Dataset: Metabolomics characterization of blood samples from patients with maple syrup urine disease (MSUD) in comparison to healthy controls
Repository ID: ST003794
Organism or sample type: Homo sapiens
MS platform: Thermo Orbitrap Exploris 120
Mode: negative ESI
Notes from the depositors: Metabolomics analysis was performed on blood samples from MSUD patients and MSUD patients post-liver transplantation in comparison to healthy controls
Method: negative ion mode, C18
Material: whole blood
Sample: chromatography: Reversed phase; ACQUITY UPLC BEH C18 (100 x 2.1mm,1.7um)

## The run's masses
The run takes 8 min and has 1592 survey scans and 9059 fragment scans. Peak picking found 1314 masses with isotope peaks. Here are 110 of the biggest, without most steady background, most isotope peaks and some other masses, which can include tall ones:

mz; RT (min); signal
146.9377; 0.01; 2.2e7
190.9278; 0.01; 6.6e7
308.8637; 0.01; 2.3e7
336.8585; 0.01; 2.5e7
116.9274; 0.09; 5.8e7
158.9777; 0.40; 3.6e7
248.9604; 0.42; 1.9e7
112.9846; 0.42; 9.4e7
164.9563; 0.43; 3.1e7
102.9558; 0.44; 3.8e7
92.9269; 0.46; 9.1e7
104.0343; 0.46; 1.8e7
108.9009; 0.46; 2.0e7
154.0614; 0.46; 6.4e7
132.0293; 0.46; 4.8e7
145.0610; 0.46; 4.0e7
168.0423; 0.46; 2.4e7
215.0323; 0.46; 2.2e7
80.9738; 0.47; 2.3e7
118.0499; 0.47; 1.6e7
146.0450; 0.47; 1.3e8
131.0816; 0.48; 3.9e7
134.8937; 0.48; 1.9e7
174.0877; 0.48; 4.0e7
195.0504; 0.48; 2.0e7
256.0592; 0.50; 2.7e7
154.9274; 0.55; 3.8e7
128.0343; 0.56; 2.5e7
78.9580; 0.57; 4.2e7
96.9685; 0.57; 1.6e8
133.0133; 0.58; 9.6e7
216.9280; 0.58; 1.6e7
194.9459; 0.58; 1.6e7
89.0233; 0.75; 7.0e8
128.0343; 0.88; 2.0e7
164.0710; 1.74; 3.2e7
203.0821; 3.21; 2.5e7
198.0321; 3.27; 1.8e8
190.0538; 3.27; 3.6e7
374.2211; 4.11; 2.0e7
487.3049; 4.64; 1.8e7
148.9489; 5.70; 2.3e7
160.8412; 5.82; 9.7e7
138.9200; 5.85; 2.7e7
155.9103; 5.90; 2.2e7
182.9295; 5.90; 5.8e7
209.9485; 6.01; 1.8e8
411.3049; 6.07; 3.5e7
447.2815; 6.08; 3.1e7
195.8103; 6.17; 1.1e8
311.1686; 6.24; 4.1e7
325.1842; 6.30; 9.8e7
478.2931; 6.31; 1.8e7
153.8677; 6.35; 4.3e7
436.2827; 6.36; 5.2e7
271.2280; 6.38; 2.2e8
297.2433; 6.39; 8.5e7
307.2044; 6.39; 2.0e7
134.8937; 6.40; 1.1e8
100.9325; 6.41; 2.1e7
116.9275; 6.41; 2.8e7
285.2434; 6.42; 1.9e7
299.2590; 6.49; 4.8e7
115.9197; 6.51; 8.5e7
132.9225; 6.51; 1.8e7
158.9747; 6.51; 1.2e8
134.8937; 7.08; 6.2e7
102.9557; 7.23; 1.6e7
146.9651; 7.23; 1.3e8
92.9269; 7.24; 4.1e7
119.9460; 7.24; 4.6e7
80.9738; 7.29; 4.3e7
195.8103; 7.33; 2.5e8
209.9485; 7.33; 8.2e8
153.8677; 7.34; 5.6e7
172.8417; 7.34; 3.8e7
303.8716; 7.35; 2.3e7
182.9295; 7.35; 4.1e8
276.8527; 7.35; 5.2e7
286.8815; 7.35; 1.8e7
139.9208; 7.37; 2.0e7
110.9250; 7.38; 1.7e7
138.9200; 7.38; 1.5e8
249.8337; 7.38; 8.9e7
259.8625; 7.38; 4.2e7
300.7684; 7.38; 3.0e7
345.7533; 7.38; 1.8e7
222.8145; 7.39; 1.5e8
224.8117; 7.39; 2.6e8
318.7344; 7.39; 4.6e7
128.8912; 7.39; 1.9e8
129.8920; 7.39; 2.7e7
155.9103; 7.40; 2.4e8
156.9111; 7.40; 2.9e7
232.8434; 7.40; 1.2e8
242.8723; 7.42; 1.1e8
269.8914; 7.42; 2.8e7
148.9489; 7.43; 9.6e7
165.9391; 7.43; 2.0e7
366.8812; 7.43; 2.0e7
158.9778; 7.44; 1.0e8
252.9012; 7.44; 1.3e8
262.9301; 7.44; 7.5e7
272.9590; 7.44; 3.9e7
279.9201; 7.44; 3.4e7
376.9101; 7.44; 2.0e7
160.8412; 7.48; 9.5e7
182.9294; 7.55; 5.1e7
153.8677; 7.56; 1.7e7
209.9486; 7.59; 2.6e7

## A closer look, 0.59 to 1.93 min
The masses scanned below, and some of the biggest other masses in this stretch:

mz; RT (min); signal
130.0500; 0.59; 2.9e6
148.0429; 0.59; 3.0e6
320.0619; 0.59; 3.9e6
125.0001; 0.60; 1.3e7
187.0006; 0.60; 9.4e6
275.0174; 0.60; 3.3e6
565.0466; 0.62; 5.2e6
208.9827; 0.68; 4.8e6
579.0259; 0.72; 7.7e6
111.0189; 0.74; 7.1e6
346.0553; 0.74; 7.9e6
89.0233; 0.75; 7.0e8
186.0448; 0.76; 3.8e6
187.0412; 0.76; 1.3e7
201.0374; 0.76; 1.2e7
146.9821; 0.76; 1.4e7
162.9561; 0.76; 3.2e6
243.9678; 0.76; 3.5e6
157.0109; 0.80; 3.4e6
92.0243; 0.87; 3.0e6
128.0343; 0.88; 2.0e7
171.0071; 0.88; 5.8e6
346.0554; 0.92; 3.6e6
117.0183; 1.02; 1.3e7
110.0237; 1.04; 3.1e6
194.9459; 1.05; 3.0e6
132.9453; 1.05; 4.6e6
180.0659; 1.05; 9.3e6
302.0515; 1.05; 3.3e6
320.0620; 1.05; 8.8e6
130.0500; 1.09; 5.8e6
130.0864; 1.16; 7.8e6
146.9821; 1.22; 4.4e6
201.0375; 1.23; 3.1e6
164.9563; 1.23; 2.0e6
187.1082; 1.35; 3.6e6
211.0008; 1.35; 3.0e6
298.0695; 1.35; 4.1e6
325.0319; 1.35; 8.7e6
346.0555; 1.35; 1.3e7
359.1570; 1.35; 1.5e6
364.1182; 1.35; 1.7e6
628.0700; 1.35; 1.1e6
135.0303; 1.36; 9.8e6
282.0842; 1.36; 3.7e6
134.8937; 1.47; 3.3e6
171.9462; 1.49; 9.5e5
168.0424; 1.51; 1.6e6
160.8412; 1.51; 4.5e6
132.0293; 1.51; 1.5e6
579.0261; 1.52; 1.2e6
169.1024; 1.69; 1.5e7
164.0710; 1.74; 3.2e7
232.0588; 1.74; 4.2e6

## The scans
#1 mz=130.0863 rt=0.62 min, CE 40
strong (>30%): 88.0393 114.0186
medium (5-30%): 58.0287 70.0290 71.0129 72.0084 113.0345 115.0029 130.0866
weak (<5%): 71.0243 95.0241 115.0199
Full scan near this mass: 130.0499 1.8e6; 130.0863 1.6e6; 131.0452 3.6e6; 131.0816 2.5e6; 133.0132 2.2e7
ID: Likely formula C6H13NO2 ([M-H]-, ion C6H12NO2-). Confidence 0.78. The spectrum may be mixed.
Assigned peaks: m/z 58.0287 C2H4NO- (C4H8O lost) | m/z 70.0290 C3H4NO- (C3H8O lost) | m/z 71.0129 C3H3O2- (C3H9N lost) | m/z 72.0084 C2H2NO2- (C4H10 lost) | m/z 88.0393 C3H6NO2- (C3H6 lost) | m/z 130.0866 C6H12NO2- (precursor)

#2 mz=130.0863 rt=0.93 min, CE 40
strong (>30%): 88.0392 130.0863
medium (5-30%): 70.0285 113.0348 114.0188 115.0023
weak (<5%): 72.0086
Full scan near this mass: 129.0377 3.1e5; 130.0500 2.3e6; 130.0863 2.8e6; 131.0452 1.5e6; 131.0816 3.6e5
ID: Likely formula C6H13NO2 ([M-H]-, ion C6H12NO2-). Confidence 0.78.
Assigned peaks: m/z 70.0285 C3H4NO- (C3H8O lost) | m/z 72.0086 C2H2NO2- (C4H10 lost) | m/z 88.0392 C3H6NO2- (C3H6 lost) | m/z 130.0863 C6H12NO2- (precursor)

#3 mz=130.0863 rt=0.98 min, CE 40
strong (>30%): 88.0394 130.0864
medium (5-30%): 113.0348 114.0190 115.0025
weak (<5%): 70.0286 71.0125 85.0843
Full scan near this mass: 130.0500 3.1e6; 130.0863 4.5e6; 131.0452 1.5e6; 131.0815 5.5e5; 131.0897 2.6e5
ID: Likely formula C6H13NO2 ([M-H]-, ion C6H12NO2-). Confidence 0.78.
Assigned peaks: m/z 70.0286 C3H4NO- (C3H8O lost) | m/z 71.0125 C3H3O2- (C3H9N lost) | m/z 88.0394 C3H6NO2- (C3H6 lost) | m/z 130.0864 C6H12NO2- (precursor)

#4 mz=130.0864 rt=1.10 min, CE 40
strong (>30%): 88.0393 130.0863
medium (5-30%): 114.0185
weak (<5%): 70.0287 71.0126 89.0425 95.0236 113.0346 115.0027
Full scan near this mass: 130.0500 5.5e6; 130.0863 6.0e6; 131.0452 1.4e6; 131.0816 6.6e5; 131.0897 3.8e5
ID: Likely formula C6H13NO2 ([M-H]-, ion C6H12NO2-). Confidence 0.78.
Assigned peaks: m/z 88.0393 C3H6NO2- (C3H6 lost) | m/z 130.0863 C6H12NO2- (precursor)

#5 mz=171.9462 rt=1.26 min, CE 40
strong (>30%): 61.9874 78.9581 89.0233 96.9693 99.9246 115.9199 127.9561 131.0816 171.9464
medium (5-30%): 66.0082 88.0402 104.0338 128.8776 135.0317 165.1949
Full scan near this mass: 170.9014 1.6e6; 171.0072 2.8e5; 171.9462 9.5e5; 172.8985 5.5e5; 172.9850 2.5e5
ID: Likely inorganic or metal-containing ion. Confidence 0.80.

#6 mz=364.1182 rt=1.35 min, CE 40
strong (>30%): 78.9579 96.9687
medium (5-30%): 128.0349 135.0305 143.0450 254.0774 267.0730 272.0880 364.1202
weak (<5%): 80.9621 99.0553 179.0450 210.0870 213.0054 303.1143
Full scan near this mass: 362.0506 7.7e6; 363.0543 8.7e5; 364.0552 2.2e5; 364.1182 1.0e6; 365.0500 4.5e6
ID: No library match. No confident formula.

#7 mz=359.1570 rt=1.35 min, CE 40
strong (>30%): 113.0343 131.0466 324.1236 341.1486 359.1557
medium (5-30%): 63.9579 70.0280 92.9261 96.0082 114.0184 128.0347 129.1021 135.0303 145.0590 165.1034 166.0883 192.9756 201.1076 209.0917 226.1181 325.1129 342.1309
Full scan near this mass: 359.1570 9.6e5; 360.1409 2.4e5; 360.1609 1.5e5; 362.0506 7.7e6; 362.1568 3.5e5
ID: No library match. No confident formula.

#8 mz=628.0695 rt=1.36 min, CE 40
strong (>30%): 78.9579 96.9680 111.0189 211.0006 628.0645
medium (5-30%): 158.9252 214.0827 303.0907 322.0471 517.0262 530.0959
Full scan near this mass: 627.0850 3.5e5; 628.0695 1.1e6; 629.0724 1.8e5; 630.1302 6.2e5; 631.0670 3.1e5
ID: Likely formula C18H25N5O16P2 ([M-H]-, ion C18H24N5O16P2-). Confidence 0.97. Likely class: Pyrimidine nucleotides.
Assigned peaks: m/z 78.9579 O3P- | m/z 96.9680 H2O4P- | m/z 111.0189 C4H3N2O2- | m/z 517.0262 C17H17N3O12P2-• | m/z 628.0645 C18H24N5O16P2- (precursor)
Candidates for C18H25N5O16P2 [M-H]-, with the chance of each: Nc1ccn(C2OC(COP(=O)(O)O)C(OP(=O)(O)OCC3OC(n4ccc(=O)[nH]c4=O)C(O)C3O)C2O)c(=O)n1 0.27 | Nc1ccn(C2OC(COP(=O)(O)OC3C(COP(=O)(O)O)OC(n4ccc(=O)[nH]c4=O)C3O)C(O)C2O)c(=O)n1 0.19 | other 0.54

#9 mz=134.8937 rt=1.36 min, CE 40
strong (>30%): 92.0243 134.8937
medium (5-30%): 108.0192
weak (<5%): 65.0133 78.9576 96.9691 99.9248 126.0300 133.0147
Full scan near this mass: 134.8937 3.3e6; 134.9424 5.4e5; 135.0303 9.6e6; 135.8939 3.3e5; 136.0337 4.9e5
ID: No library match. No confident formula. The spectrum may be mixed.

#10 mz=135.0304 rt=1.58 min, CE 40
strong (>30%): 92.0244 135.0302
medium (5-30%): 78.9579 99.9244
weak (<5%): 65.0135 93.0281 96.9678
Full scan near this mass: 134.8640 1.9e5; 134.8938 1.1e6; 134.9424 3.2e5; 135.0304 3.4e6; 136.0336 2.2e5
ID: The ion is C5H3N4O-. Confidence 0.92.
Assigned peaks: m/z 65.0135 C3HN2- (C2H2N2O lost) | m/z 92.0244 C4H2N3- (HNCO lost) | m/z 135.0302 C5H3N4O- (precursor)

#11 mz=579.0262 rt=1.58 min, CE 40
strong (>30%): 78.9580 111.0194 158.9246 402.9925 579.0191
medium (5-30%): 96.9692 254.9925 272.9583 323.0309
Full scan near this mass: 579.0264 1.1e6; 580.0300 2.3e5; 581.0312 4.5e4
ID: Level 2: Uridine 5'-diphosphoglucuronic acid | C15H22N2O18P2 | [M-H]- | O=C(O)C1OC(OP(=O)(O)OP(=O)(O)OCC2OC(n3ccc(=O)[nH]c3=O)C(O)C2O)C(O)C(O)C1O Isomers are not excluded. (Nucleosides, nucleotides, and analogues / Pyrimidine nucleotides).
Assigned peaks: m/z 78.9580 O3P- | m/z 96.9692 H2O4P- | m/z 111.0194 C4H3N2O2- | m/z 323.0309 C14H12O7P- | m/z 402.9925 C9H13N2O12P2- | m/z 579.0191 C15H21N2O18P2- (precursor)

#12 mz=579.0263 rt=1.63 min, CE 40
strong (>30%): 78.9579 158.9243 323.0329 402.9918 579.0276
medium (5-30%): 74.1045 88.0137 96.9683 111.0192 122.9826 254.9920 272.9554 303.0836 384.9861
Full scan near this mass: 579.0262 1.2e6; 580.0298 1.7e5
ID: Uridine 5'-diphosphoglucuronic acid, C15H22N2O18P2, [M-H]-, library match (level 2). SMILES O=C(O)C1OC(OP(=O)(O)OP(=O)(O)OCC2OC(n3ccc(=O)[nH]c3=O)C(O)C2O)C(O)C(O)C1O A positional isomer or stereoisomer could give the same spectrum. Class: Nucleosides, nucleotides, and analogues / Pyrimidine nucleotides.
Assigned peaks: m/z 78.9579 O3P- | m/z 96.9683 H2O4P- | m/z 111.0192 C4H3N2O2- | m/z 402.9918 C9H13N2O12P2- | m/z 579.0276 C15H21N2O18P2- (precursor)

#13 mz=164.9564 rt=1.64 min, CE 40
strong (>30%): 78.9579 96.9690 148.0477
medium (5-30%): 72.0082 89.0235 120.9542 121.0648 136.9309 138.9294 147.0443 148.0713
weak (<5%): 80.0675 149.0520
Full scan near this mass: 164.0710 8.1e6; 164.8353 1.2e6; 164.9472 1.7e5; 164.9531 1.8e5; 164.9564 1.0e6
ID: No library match. No confident formula. The spectrum may be mixed.

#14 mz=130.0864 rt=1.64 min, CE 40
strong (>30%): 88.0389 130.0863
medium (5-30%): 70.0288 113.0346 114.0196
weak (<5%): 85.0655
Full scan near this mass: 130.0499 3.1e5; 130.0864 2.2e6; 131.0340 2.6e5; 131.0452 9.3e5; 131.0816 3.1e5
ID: Likely formula C6H13NO2 ([M-H]-, ion C6H12NO2-). Confidence 0.77.
Assigned peaks: m/z 70.0288 C3H4NO- (C3H8O lost) | m/z 85.0655 C5H9O- (CH3NO lost) | m/z 88.0389 C3H6NO2- (C3H6 lost) | m/z 130.0863 C6H12NO2- (precursor)

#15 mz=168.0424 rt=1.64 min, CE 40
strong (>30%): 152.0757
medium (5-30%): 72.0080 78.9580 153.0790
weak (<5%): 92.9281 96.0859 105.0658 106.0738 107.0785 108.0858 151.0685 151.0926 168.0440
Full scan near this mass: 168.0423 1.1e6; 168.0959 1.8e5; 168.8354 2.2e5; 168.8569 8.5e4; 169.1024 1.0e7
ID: Ion formula probably C4H11NO4P-. This scan alone may not settle the call. Some main peaks are unassigned, so the spectrum may be mixed.

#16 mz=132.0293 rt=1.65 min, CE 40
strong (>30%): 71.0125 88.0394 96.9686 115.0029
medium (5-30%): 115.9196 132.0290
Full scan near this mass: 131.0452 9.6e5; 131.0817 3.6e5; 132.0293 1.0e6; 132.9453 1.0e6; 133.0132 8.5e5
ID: [M-H]- of C4H7NO4; best candidate, uncertain: Aspartic acid, NC(CC(=O)O)C(=O)O. Confidence 0.66. Likely class: Carboxylic acids and derivatives.
Assigned peaks: m/z 71.0125 C3H3O2- (CH3NO2 lost) | m/z 88.0394 C3H6NO2- (CO2 lost) | m/z 115.0029 C4H3O4- (NH3 lost) | m/z 132.0290 C4H6NO4- (precursor)
Candidates for C4H7NO4 [M-H]-, with the chance of each: Aspartic acid, NC(CC(=O)O)C(=O)O 0.66 | other 0.34

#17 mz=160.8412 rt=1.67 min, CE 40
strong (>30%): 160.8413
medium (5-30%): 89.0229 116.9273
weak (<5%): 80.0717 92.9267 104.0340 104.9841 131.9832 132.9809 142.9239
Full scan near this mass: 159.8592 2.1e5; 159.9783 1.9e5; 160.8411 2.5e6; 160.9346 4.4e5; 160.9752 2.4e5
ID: Likely inorganic or metal-containing ion. Confidence 0.80.

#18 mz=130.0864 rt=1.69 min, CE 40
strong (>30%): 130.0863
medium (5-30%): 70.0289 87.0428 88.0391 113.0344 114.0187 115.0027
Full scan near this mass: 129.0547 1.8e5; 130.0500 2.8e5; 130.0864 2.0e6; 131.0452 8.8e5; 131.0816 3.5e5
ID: Likely formula C6H13NO2 ([M-H]-, ion C6H12NO2-).

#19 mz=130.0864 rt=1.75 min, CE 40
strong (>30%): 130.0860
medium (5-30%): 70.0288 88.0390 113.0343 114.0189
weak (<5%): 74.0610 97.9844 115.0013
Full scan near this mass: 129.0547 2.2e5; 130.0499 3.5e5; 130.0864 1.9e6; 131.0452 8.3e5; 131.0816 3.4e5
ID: Likely formula C6H13NO2 ([M-H]-, ion C6H12NO2-).

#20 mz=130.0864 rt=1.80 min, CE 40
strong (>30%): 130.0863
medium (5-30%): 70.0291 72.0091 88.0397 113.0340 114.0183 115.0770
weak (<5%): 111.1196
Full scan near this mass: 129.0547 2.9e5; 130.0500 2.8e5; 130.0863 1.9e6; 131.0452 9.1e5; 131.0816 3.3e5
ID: Likely formula C6H13NO2 ([M-H]-, ion C6H12NO2-).

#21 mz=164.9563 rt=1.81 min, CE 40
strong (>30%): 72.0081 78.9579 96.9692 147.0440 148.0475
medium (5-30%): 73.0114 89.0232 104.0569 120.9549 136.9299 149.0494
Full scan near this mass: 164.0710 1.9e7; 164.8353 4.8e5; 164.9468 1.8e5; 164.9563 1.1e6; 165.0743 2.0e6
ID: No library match. No confident formula. The spectrum may be mixed.

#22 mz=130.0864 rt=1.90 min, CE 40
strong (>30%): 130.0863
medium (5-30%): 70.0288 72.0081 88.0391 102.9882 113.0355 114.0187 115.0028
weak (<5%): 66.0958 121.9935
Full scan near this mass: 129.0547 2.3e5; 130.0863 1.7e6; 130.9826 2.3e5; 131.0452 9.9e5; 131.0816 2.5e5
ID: Likely formula C6H13NO2 ([M-H]-, ion C6H12NO2-).

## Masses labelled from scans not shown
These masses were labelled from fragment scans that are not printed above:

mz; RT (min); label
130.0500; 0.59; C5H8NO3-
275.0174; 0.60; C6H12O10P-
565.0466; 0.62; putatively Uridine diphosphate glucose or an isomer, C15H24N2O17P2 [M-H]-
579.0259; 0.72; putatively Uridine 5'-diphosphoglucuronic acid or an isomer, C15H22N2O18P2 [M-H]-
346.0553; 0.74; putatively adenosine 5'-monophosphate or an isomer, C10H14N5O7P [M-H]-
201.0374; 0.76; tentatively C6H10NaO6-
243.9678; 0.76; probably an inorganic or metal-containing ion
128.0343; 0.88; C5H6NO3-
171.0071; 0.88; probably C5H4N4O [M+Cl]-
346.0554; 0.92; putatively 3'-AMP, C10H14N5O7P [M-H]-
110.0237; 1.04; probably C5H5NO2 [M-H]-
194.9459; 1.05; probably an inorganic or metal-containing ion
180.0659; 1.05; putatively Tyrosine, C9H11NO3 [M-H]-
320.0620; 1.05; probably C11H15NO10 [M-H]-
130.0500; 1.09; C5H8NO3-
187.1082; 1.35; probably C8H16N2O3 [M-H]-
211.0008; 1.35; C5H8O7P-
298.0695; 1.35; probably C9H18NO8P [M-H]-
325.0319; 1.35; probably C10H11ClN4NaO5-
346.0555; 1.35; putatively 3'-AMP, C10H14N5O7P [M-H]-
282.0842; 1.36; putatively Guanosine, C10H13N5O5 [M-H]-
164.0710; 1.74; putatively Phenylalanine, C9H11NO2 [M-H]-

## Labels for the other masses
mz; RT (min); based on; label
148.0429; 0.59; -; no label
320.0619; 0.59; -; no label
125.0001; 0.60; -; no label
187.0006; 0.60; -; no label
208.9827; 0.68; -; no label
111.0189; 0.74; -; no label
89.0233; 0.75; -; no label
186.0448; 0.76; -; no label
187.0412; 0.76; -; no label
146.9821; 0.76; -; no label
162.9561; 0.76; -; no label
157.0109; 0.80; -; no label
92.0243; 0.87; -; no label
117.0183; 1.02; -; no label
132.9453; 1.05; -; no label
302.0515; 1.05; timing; probably [M-H-H2O]- of the molecule that gives 320.0620 (C11H15NO10)
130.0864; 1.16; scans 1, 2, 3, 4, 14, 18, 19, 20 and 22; probably C6H13NO2 [M-H]- (the spectrum may be mixed)
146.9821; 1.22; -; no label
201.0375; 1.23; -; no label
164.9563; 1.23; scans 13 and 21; no label
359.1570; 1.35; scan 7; no label
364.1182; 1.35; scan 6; no label
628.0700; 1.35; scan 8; probably C18H25N5O16P2 [M-H]-
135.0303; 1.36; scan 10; C5H3N4O-
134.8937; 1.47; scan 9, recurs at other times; no label (perhaps background, or a peak's tail)
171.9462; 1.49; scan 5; probably an inorganic or metal-containing ion
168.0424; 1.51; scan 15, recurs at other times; tentatively C4H11NO4P- (the spectrum may be mixed) (perhaps background, or a peak's tail)
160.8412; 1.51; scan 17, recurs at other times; probably an inorganic or metal-containing ion (perhaps background, or a peak's tail)
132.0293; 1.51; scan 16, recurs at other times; tentatively Aspartic acid, C4H7NO4 [M-H]- (perhaps background, or a peak's tail)
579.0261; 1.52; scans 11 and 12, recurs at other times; putatively Uridine 5'-diphosphoglucuronic acid or an isomer, C15H22N2O18P2 [M-H]- (perhaps background, or a peak's tail)
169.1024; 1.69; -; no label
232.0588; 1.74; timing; probably [M-H+HCOONa]- of the molecule that gives 164.0710 (putatively Phenylalanine)

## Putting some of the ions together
- At 1.05 min, 2 masses probably come from one molecule, C11H15NO10: 320.0620 [M-H]- and 302.0515 [M-H-H2O]-.
- At 1.74 min, 2 masses probably come from one molecule, putatively Phenylalanine (C9H11NO2): 164.0710 [M-H]- and 232.0588 [M-H+HCOONa]-.